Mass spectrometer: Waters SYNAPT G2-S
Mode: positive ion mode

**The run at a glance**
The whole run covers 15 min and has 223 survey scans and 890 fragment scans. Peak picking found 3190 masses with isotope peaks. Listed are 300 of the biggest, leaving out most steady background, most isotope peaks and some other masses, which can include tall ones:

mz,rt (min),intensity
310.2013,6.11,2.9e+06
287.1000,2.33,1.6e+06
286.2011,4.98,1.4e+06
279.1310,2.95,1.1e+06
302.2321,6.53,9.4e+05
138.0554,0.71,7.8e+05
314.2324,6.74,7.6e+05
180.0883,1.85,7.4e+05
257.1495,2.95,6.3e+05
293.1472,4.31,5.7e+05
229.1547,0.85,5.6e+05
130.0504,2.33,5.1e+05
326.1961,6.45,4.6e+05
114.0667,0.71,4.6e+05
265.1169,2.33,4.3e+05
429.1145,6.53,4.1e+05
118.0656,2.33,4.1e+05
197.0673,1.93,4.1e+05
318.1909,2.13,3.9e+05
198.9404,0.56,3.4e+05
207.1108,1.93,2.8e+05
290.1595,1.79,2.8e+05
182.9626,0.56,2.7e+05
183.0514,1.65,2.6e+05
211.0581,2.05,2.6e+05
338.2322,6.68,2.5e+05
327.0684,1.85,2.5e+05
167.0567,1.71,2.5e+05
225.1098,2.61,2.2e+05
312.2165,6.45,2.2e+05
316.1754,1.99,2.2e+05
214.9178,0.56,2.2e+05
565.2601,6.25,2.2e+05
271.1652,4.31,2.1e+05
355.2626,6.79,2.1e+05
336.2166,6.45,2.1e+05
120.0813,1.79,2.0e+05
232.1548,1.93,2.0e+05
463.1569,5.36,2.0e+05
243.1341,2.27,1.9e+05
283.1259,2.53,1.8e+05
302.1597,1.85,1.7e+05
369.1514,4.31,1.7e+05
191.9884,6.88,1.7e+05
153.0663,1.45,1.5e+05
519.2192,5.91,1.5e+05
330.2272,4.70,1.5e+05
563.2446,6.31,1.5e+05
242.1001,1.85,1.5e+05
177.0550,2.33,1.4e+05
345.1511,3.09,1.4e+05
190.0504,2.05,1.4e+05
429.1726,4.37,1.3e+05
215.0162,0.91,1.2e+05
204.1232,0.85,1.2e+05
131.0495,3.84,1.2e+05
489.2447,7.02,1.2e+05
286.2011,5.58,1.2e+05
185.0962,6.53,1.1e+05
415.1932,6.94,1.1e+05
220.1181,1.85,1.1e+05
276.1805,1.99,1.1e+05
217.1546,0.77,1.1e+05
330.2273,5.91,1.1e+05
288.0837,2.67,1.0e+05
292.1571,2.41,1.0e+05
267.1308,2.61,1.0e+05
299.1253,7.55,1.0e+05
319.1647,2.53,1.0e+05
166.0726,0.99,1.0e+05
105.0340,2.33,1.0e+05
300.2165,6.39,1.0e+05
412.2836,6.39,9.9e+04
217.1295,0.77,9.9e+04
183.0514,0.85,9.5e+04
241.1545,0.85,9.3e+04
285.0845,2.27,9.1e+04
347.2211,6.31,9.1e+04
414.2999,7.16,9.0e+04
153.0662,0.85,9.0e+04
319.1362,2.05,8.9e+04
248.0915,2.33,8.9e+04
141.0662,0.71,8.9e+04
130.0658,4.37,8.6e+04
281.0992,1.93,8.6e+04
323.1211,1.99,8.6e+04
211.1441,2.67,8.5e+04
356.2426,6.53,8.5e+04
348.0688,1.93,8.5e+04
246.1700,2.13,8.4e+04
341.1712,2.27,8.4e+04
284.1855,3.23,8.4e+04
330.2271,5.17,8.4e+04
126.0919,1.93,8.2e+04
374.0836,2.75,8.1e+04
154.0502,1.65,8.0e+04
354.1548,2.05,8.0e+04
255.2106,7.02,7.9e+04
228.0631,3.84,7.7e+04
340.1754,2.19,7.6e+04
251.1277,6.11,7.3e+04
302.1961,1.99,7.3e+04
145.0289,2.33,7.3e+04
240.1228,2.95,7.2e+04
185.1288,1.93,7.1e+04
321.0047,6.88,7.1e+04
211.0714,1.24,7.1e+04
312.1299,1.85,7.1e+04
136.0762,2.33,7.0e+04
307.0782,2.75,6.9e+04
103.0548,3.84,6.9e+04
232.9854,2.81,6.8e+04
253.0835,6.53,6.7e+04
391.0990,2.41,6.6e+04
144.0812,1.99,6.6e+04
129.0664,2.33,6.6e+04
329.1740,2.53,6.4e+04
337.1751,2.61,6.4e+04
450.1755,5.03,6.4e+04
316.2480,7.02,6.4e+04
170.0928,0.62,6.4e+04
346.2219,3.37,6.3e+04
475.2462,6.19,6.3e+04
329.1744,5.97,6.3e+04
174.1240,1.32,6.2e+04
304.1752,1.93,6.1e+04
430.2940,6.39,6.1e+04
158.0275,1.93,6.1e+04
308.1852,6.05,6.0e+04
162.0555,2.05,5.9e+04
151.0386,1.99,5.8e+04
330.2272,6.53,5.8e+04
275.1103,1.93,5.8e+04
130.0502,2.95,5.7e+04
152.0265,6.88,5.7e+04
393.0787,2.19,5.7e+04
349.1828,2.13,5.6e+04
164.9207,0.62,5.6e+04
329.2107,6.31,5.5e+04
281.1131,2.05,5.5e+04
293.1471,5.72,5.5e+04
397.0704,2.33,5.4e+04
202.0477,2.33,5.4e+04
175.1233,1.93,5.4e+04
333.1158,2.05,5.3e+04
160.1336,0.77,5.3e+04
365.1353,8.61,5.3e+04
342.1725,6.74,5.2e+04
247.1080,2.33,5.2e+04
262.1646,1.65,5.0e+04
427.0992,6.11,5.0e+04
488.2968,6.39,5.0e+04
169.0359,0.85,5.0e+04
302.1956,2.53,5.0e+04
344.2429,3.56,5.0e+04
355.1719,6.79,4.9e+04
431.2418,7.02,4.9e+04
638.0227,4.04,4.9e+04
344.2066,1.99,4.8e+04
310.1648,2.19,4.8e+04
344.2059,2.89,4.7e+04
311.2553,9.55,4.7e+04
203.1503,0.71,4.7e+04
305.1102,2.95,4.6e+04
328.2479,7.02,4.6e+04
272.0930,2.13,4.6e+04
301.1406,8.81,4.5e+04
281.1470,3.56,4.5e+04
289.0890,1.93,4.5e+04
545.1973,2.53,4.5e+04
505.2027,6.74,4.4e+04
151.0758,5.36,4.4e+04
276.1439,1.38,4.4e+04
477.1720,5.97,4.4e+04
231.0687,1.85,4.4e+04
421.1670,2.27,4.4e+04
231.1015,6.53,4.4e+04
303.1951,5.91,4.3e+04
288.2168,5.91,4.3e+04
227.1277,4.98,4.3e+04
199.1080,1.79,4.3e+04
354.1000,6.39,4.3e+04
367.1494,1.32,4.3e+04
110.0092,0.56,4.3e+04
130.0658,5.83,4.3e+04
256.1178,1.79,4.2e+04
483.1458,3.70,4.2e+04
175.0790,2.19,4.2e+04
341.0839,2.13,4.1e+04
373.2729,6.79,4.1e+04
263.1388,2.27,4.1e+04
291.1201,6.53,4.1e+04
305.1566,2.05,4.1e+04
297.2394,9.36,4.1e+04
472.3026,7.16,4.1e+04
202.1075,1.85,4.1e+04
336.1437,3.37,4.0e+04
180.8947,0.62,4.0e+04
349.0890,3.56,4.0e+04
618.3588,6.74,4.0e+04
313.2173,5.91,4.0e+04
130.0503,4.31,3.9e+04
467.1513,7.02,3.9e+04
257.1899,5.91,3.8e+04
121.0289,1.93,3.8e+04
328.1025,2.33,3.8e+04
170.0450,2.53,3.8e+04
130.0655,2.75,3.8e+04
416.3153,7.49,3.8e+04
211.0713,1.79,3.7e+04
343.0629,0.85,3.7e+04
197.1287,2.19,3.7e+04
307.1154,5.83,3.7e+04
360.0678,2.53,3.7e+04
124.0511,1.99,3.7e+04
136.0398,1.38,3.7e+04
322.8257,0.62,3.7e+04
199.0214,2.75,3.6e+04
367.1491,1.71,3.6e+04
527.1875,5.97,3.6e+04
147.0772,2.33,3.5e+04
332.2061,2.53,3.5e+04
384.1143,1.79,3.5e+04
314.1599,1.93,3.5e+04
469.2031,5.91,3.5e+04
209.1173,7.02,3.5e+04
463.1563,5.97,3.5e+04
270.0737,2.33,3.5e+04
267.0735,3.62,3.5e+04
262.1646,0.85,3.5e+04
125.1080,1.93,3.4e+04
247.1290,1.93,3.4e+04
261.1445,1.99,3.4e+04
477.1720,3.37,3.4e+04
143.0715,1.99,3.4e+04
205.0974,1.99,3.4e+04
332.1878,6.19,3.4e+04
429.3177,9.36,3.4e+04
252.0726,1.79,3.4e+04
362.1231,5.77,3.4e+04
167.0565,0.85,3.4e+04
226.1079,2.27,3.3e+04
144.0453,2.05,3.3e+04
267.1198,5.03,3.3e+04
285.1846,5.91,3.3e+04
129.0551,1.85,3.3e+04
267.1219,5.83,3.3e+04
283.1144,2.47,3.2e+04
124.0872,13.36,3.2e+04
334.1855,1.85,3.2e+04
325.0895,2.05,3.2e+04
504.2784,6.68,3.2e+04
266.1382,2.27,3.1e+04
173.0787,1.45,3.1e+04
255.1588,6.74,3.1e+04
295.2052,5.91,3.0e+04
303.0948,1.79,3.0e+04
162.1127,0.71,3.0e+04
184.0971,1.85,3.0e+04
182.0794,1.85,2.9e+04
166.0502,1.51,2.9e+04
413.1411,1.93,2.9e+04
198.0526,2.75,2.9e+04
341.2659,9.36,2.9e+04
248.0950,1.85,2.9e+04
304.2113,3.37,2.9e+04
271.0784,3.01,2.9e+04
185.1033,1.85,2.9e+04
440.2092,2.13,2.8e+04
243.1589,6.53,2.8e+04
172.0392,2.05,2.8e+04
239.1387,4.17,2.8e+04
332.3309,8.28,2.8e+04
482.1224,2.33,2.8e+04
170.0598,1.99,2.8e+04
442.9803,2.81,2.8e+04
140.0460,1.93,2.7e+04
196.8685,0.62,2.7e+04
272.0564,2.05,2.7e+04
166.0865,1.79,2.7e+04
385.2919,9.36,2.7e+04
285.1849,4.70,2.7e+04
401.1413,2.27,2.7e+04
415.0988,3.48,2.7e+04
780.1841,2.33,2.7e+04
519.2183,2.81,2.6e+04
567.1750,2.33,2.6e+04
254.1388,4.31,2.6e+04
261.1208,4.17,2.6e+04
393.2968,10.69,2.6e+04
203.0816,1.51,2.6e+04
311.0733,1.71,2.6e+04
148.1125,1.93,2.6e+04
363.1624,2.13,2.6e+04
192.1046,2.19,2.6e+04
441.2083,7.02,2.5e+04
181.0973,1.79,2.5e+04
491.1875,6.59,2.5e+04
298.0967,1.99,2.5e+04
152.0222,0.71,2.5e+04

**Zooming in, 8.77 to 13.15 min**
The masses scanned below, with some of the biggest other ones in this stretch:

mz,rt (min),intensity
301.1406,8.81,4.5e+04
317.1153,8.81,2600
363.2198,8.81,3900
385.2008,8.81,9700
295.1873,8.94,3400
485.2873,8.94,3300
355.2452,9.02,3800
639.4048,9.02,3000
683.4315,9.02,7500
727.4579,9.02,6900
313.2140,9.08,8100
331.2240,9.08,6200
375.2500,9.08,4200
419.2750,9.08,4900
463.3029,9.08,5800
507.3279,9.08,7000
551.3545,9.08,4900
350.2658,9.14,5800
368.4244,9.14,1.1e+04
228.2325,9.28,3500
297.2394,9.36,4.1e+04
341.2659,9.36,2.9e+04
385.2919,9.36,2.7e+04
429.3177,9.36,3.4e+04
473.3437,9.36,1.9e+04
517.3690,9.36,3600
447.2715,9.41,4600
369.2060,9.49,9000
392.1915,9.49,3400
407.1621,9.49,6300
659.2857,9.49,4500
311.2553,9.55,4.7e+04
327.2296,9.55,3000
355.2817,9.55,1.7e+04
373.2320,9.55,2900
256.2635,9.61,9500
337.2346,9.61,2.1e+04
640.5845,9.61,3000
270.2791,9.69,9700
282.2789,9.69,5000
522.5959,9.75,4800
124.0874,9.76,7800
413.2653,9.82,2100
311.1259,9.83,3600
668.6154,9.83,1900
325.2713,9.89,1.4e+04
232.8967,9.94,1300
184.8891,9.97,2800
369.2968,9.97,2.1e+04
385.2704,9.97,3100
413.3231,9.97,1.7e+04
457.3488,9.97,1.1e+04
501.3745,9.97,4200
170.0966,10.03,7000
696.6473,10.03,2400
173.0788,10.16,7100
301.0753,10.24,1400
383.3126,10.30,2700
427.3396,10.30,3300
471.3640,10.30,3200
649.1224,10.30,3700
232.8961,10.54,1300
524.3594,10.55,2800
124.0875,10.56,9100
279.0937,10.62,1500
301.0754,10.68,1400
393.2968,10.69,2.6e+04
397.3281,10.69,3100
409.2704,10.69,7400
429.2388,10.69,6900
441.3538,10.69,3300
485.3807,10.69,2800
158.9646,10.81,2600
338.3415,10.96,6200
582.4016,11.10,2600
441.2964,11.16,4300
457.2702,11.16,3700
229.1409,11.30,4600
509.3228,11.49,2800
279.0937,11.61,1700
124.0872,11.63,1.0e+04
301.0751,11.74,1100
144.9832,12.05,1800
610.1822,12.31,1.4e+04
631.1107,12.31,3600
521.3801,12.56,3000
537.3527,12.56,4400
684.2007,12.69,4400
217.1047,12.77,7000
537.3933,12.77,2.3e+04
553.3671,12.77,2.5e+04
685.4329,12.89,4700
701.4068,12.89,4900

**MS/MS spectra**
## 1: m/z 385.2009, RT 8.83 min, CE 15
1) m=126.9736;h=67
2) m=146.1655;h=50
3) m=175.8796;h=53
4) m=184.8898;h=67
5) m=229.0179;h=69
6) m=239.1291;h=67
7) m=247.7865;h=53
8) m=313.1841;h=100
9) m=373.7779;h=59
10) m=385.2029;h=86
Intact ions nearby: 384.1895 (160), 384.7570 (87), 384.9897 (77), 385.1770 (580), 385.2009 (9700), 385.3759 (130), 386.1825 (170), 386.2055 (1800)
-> Small ions: 146.1655 C7H20N3+. No confident formula. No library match.

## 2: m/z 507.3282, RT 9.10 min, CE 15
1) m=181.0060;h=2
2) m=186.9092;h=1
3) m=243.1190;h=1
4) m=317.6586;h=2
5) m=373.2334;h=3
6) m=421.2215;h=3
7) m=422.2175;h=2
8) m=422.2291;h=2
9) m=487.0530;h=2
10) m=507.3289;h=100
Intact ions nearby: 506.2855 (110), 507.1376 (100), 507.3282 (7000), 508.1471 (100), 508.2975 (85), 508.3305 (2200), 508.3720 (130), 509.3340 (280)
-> Ion formula probably C29H47O7+. A better scan would help confirm this.

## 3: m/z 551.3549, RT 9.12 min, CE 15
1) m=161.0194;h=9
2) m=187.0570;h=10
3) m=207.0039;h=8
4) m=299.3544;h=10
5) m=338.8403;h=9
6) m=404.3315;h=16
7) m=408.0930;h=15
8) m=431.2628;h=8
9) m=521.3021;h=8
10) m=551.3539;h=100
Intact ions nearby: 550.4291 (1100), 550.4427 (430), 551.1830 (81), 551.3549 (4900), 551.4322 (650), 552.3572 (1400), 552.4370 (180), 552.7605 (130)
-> Composition C29H52NaO8+; not identified further. A better scan would help confirm this.

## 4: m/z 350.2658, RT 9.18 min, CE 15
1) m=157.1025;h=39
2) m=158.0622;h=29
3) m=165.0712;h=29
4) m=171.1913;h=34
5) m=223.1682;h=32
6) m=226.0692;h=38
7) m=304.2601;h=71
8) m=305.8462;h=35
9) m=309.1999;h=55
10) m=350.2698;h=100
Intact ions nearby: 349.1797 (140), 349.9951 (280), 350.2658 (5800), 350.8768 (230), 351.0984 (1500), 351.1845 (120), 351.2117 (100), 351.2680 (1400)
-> Losses from the precursor: CH2O2 to 304.2601. No confident formula. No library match.

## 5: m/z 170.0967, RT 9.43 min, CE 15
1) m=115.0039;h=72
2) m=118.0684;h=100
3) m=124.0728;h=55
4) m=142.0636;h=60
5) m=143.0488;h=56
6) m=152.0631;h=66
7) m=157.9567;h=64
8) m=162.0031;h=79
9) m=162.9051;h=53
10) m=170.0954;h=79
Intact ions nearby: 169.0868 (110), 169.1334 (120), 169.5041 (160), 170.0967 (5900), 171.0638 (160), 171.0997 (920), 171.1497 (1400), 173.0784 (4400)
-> Composition C12H12N+; not identified further. A better scan would help confirm this. Some main peaks are unassigned, so the spectrum may be mixed.

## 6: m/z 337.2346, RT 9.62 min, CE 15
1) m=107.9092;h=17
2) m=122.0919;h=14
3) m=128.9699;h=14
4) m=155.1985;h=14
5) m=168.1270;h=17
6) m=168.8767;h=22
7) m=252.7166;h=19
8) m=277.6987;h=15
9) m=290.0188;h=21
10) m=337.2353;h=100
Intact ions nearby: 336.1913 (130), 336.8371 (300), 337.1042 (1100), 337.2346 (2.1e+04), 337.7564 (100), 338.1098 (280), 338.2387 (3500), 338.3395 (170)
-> Ion formula probably C18H34NaO4+. This ion alone may not settle the call. Some main peaks are unassigned, so the spectrum may be mixed.

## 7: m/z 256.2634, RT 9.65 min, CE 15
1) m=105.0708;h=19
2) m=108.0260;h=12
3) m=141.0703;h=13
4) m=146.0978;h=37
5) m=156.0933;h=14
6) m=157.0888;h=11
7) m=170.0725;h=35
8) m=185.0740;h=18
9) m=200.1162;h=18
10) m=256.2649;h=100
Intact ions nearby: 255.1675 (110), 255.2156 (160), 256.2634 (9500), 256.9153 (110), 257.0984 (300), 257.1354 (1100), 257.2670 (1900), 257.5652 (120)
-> No confident formula. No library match.

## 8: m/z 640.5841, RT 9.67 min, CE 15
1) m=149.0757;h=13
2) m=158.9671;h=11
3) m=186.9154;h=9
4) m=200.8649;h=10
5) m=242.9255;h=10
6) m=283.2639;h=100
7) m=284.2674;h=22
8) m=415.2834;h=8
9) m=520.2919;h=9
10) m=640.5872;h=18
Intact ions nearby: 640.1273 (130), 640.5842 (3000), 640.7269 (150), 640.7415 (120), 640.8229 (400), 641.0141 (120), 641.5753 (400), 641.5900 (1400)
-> Ion formula probably C39H78NO5+. A better scan would help confirm this. Estimated probability 0.85.
Peak assignments:
283.2639 C18H35O2+
640.5872 C39H78NO5+ precursor

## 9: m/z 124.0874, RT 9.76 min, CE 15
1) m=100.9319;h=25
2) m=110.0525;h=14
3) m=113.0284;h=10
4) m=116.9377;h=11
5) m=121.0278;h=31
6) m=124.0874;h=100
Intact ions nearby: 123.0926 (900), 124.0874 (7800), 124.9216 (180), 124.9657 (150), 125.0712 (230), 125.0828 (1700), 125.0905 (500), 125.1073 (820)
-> Ion formula probably C6H10N3+. A better scan would help confirm this.

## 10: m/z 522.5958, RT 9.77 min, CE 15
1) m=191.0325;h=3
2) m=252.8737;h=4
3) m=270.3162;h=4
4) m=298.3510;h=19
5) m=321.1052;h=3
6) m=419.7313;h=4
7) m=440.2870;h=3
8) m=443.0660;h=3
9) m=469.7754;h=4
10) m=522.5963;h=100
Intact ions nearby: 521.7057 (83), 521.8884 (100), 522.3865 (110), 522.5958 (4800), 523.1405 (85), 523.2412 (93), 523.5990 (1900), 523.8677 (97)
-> Ion formula probably C36H76N+.

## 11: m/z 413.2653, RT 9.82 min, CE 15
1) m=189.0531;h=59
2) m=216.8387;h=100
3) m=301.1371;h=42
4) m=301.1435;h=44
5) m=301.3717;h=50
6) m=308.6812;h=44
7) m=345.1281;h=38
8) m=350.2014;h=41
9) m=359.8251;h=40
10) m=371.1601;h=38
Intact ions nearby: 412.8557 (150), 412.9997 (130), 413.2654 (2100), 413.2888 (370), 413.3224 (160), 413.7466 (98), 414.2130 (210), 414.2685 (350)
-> Ion formula probably C21H37N2O6+. This spectrum alone may not be enough to confirm it. Some main peaks are unassigned, so the spectrum may be mixed. The spectrum may be mixed.

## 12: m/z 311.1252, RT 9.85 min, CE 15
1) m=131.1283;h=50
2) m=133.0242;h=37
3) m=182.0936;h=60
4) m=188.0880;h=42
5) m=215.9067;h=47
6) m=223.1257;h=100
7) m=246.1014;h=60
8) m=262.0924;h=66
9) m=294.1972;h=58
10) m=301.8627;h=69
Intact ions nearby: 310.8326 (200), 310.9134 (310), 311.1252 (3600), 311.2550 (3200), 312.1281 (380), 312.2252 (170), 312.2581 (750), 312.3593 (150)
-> Small ions: 131.1283 C5H15N4+. No confident formula. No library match. The spectrum may be mixed.

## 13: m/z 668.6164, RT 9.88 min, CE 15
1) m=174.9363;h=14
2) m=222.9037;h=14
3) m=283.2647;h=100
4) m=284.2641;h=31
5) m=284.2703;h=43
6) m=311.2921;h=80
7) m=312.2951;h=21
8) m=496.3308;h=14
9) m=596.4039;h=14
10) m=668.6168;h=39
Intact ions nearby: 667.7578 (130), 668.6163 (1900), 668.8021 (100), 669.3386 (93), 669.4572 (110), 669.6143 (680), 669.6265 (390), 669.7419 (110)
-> Ion formula probably C41H82NO5+. Estimated probability 0.60.
Peak assignments:
283.2647 C18H35O2+
311.2921 C20H39O2+
668.6168 C41H82NO5+ precursor

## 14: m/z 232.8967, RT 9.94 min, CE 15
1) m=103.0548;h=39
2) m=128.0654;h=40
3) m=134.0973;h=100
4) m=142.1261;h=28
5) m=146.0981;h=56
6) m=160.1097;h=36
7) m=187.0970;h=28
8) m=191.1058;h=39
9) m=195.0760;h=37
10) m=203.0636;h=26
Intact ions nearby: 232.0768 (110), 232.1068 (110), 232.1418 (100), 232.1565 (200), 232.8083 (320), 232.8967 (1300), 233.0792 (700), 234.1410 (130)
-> No confident formula. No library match. The spectrum may be mixed.

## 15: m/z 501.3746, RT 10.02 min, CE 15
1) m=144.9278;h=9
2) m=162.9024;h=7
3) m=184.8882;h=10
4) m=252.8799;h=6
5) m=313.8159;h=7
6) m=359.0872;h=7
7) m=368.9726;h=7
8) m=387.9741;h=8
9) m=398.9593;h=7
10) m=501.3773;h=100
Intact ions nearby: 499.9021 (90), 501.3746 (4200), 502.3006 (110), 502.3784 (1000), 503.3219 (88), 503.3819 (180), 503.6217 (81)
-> Ion formula probably C26H54NaO7+. This ion alone may not settle the call.

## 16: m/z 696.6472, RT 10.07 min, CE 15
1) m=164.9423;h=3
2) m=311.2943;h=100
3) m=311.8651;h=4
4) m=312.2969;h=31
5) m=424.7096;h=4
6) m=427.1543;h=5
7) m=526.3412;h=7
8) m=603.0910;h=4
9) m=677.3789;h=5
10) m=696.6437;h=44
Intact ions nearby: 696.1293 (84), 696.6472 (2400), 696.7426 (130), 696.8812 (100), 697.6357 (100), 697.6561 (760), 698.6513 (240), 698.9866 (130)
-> Ion formula probably C43H86NO5+. Estimated probability 0.61.
Possible structures for C43H86NO5 [M]+ (probability):
2-hydroxyethyl-methyl-bis(2-octadecanoyloxyethyl)azanium, CCCCCCCCCCCCCCCCCC(=O)OCC[N+](C)(CCO)CCOC(=O)CCCCCCCCCCCCCCCCC (48%)
other (52%)
Peak assignments:
311.2943 C20H39O2+
696.6437 C43H86NO5+ precursor

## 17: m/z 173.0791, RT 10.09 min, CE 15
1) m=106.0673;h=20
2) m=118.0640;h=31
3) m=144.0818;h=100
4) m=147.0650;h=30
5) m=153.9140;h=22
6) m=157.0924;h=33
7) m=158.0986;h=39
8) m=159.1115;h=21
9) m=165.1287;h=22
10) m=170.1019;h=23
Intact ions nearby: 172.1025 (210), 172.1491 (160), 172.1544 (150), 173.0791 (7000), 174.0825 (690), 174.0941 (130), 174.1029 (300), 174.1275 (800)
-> No confident formula. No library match.

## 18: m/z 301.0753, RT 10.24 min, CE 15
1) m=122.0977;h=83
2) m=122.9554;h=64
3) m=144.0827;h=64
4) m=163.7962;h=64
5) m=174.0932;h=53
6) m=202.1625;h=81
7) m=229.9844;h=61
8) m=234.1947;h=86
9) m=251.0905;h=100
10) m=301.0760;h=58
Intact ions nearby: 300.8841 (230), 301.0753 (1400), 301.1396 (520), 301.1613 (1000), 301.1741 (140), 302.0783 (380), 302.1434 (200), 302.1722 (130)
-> Composition C18H15NaOP+; not identified further. This ion alone may not settle the call. Some main peaks are unassigned, so the spectrum may be mixed. The spectrum may be mixed.

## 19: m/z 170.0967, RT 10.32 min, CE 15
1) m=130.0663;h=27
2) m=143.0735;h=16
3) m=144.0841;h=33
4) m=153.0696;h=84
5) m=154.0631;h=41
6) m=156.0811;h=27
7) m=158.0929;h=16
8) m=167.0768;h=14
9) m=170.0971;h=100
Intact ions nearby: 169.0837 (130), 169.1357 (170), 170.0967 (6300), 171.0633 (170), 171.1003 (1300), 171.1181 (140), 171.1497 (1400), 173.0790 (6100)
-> Ion formula probably C12H12N+. Estimated probability 0.77.
Peak assignments:
130.0663 C9H8N+ (loss of C3H4)
153.0696 C12H9+ (loss of NH3)
156.0811 C11H10N+ (loss of CH2)
170.0971 C12H12N+ precursor

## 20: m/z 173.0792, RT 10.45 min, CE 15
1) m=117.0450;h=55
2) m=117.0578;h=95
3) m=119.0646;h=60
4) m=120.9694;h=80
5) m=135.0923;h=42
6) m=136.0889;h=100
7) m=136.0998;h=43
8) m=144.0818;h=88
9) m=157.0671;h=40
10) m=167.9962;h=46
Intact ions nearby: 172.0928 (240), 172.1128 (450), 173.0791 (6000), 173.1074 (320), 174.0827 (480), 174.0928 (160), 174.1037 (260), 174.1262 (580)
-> No confident formula. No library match.

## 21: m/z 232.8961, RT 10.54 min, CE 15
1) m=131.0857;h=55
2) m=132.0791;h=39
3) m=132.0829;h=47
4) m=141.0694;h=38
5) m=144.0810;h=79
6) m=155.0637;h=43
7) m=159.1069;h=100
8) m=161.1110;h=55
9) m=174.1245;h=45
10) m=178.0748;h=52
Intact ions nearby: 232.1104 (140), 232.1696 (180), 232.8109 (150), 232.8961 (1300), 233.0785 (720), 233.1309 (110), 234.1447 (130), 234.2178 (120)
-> No confident formula. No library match. The spectrum may be mixed.

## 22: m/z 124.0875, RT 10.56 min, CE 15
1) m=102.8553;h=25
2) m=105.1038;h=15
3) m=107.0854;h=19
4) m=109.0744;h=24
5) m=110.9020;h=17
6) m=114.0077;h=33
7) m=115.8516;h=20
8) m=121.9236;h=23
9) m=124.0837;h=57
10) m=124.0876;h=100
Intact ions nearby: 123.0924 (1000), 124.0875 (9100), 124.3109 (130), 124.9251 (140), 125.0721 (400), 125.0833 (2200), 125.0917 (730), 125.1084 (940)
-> Composition C6H10N3+; not identified further. A better scan would help confirm this. Some main peaks are unassigned, so the spectrum may be mixed.

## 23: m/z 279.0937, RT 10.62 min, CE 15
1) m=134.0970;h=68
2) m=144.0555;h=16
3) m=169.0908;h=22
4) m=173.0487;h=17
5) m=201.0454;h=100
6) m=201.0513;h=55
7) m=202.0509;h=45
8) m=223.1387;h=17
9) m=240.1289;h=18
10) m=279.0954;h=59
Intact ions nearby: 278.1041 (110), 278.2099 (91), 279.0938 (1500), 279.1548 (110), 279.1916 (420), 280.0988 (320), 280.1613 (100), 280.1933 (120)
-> Tentatively Triphenylphosphine oxide, O=P(c1ccccc1)(c1ccccc1)c1ccccc1 (C18H15OP, [M+H]+). Some main peaks are unassigned, so the spectrum may be mixed. The spectrum may be mixed.

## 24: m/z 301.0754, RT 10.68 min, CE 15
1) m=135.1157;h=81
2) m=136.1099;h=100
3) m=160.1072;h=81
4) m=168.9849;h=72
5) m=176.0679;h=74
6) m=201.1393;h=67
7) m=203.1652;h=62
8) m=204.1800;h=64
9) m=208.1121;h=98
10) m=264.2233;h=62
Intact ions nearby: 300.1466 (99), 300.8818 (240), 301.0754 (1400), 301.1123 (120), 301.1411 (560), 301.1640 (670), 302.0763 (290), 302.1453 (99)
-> Composition C18H15NaOP+; not identified further. This ion alone may not settle the call. Some main peaks are unassigned, so the spectrum may be mixed. The spectrum may be mixed.

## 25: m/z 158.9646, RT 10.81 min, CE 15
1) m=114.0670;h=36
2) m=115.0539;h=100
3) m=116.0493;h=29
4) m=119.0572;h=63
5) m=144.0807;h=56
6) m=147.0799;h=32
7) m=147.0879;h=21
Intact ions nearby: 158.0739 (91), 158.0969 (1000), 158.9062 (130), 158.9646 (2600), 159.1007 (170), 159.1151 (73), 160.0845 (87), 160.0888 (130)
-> No confident formula. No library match.

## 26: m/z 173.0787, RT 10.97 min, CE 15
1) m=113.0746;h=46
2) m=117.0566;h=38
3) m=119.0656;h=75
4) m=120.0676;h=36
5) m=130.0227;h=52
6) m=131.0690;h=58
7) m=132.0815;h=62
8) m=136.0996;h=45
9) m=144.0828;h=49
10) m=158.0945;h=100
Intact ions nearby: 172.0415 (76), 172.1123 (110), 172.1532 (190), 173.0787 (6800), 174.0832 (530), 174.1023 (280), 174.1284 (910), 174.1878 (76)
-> Losses from the precursor: C2H2O to 131.0690. No confident formula. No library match.

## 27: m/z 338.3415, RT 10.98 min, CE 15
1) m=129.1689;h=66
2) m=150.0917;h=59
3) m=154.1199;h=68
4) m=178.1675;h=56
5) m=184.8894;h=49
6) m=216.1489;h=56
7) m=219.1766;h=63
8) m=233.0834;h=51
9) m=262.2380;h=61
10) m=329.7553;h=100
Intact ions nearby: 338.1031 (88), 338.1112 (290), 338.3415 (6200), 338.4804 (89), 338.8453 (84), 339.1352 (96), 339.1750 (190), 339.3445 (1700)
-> Ion formula probably C22H44NO+. A better scan would help confirm this. Some main peaks are unassigned, so the spectrum may be mixed.

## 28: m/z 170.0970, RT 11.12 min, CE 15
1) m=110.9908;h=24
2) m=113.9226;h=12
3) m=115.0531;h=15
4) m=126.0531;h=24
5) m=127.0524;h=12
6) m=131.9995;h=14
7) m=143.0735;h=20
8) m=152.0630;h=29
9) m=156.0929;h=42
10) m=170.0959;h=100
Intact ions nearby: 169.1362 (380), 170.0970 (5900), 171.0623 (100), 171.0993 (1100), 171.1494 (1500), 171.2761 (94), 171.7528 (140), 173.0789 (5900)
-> Ion formula probably C12H12N+.

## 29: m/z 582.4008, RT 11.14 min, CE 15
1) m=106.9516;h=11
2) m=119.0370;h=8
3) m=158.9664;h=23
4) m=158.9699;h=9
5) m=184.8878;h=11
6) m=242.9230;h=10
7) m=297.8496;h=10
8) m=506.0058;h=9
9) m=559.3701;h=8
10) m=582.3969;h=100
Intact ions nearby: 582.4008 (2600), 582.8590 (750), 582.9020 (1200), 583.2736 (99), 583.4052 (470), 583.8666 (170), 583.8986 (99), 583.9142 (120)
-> Ion formula probably C32H56NO8+. This spectrum alone may not be enough to confirm it.

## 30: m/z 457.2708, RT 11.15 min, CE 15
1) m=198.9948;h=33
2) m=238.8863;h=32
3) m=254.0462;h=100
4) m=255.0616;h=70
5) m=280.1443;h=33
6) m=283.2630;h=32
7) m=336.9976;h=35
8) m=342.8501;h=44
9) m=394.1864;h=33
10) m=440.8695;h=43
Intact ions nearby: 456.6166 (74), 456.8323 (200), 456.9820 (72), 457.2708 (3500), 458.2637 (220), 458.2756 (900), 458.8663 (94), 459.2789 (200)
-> Ion formula probably C26H42KO4+. This ion alone may not settle the call. Some main peaks are unassigned, so the spectrum may be mixed.

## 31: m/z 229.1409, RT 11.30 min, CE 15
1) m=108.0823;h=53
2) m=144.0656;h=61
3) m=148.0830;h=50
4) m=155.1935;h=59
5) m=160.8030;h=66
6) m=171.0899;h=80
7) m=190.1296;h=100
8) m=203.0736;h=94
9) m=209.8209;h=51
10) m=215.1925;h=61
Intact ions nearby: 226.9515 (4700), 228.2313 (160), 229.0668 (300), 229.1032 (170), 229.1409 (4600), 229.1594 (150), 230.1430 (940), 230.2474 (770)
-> No confident formula. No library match.

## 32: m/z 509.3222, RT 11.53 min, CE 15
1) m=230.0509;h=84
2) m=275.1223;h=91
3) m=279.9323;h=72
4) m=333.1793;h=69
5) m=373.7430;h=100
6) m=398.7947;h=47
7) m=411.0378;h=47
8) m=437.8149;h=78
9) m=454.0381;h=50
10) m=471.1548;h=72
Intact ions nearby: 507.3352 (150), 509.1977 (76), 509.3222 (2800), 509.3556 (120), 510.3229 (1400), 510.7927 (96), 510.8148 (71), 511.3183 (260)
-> Ion formula probably C27H50KO6+. This ion alone may not settle the call. Some main peaks are unassigned, so the spectrum may be mixed.

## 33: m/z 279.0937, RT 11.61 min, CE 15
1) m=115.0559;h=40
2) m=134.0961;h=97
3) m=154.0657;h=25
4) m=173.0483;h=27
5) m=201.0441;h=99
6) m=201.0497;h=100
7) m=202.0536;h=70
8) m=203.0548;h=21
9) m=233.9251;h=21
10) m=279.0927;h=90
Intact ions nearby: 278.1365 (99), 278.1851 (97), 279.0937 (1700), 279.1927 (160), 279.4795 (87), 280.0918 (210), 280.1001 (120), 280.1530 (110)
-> Composition C18H16OP+; not identified further. Some main peaks are unassigned, so the spectrum may be mixed.

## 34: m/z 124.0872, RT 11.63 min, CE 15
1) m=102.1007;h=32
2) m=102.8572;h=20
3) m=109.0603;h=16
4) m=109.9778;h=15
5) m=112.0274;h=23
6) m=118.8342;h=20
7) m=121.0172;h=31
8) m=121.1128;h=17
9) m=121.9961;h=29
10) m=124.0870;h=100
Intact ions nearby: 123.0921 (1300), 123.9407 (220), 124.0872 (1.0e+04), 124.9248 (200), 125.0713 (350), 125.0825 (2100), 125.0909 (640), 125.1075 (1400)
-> Ion formula probably C6H10N3+. A better scan would help confirm this. Some main peaks are unassigned, so the spectrum may be mixed.

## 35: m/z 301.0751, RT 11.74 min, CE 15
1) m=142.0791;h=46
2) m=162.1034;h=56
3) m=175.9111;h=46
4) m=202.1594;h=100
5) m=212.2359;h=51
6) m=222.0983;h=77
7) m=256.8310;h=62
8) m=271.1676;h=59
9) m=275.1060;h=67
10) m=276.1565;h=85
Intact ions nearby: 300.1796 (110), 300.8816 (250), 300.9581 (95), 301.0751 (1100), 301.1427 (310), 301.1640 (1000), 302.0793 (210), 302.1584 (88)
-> Composition C18H15NaOP+; not identified further. This ion alone may not settle the call. Some main peaks are unassigned, so the spectrum may be mixed. The spectrum may be mixed.

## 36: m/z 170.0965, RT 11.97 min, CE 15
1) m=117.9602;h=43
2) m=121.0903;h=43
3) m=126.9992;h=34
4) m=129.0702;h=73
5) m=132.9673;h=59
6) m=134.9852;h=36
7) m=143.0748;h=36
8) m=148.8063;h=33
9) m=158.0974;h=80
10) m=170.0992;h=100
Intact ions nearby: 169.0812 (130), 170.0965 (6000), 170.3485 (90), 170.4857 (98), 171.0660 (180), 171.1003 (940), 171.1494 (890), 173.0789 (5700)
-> Ion formula probably C12H12N+. Some main peaks are unassigned, so the spectrum may be mixed.

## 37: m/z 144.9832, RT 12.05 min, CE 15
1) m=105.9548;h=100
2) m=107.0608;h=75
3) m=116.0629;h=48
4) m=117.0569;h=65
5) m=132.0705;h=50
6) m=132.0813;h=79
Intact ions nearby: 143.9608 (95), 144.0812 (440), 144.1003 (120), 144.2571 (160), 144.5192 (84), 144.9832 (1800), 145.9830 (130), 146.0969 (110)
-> Ion formula probably C5H2N2NaS+. Some main peaks are unassigned, so the spectrum may be mixed.

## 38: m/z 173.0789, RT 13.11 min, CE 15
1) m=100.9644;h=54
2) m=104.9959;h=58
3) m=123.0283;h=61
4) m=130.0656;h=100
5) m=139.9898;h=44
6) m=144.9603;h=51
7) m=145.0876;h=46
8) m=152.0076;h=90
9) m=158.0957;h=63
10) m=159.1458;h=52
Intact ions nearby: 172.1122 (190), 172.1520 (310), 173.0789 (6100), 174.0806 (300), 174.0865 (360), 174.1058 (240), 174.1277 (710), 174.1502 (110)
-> No confident formula. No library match.

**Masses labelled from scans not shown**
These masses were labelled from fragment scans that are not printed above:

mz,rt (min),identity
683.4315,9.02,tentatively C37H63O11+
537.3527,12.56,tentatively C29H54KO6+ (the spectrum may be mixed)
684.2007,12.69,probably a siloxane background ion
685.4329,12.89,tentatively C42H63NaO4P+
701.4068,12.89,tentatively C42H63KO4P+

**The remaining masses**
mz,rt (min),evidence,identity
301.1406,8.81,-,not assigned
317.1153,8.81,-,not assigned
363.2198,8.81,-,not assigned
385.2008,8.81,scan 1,not assigned
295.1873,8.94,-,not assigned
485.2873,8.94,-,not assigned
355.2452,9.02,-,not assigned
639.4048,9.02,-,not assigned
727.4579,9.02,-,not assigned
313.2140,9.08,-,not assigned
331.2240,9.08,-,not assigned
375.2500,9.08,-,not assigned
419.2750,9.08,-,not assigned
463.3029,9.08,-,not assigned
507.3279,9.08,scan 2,tentatively C29H47O7+
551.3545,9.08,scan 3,probably C29H52NaO8+
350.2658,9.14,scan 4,not assigned
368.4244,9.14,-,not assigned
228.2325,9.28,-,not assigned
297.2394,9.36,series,"probably an ethoxylated polymer, in a series 44.026 Da apart in neutral mass"
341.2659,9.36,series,"probably an ethoxylated polymer, in a series 44.026 Da apart in neutral mass"
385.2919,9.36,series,"probably an ethoxylated polymer, in a series 44.026 Da apart in neutral mass"
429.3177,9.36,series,"probably an ethoxylated polymer, in a series 44.026 Da apart in neutral mass"
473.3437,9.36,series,"probably an ethoxylated polymer, in a series 44.026 Da apart in neutral mass"
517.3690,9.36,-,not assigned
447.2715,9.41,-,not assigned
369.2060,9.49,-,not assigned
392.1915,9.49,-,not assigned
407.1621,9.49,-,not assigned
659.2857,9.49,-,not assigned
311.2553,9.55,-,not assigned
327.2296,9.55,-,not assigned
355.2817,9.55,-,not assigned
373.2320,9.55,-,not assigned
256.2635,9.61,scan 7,not assigned
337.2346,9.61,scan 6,tentatively C18H34NaO4+ (the spectrum may be mixed)
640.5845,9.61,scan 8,tentatively C39H78NO5+
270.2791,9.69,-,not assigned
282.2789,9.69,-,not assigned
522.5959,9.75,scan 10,tentatively C36H76N+
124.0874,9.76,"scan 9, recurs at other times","tentatively C6H10N3+ (perhaps background, or a peak's tail)"
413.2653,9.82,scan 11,tentatively C21H37N2O6+ (the spectrum may be mixed)
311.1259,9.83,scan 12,not assigned
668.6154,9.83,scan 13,tentatively C41H82NO5+
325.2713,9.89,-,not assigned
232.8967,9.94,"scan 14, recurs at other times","not assigned (perhaps background, or a peak's tail)"
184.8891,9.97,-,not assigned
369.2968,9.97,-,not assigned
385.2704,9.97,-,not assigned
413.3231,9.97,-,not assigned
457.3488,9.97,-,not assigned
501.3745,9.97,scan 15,tentatively C26H54NaO7+
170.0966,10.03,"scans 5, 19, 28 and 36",probably C12H12N+ (the spectrum may be mixed)
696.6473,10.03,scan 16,tentatively C43H86NO5+
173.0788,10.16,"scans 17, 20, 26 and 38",not assigned
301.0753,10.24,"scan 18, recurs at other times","probably C18H15NaOP+ (the spectrum may be mixed) (perhaps background, or a peak's tail)"
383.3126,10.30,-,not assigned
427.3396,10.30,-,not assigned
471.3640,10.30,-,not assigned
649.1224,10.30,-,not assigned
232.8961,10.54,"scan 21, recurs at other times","not assigned (perhaps background, or a peak's tail)"
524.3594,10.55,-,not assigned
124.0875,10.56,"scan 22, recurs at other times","probably C6H10N3+ (the spectrum may be mixed) (perhaps background, or a peak's tail)"
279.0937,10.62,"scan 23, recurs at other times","tentatively Triphenylphosphine oxide, C18H15OP [M+H]+ (the spectrum may be mixed), usually a lab contaminant (perhaps background, or a peak's tail)"
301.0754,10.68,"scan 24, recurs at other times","probably C18H15NaOP+ (the spectrum may be mixed) (perhaps background, or a peak's tail)"
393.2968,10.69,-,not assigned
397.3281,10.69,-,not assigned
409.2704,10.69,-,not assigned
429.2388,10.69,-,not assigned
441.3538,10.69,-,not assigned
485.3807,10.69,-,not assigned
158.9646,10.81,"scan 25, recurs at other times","not assigned (perhaps background, or a peak's tail)"
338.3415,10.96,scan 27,tentatively C22H44NO+ (the spectrum may be mixed)
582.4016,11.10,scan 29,tentatively C32H56NO8+
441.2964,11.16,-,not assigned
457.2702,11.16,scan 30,tentatively C26H42KO4+ (the spectrum may be mixed)
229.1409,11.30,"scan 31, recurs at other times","not assigned (perhaps background, or a peak's tail)"
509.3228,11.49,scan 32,tentatively C27H50KO6+ (the spectrum may be mixed)
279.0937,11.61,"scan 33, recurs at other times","probably C18H16OP+ (the spectrum may be mixed) (perhaps background, or a peak's tail)"
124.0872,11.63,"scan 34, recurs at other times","tentatively C6H10N3+ (the spectrum may be mixed) (perhaps background, or a peak's tail)"
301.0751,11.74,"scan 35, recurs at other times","probably C18H15NaOP+ (the spectrum may be mixed) (perhaps background, or a peak's tail)"
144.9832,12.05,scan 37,tentatively C5H2N2NaS+ (the spectrum may be mixed)
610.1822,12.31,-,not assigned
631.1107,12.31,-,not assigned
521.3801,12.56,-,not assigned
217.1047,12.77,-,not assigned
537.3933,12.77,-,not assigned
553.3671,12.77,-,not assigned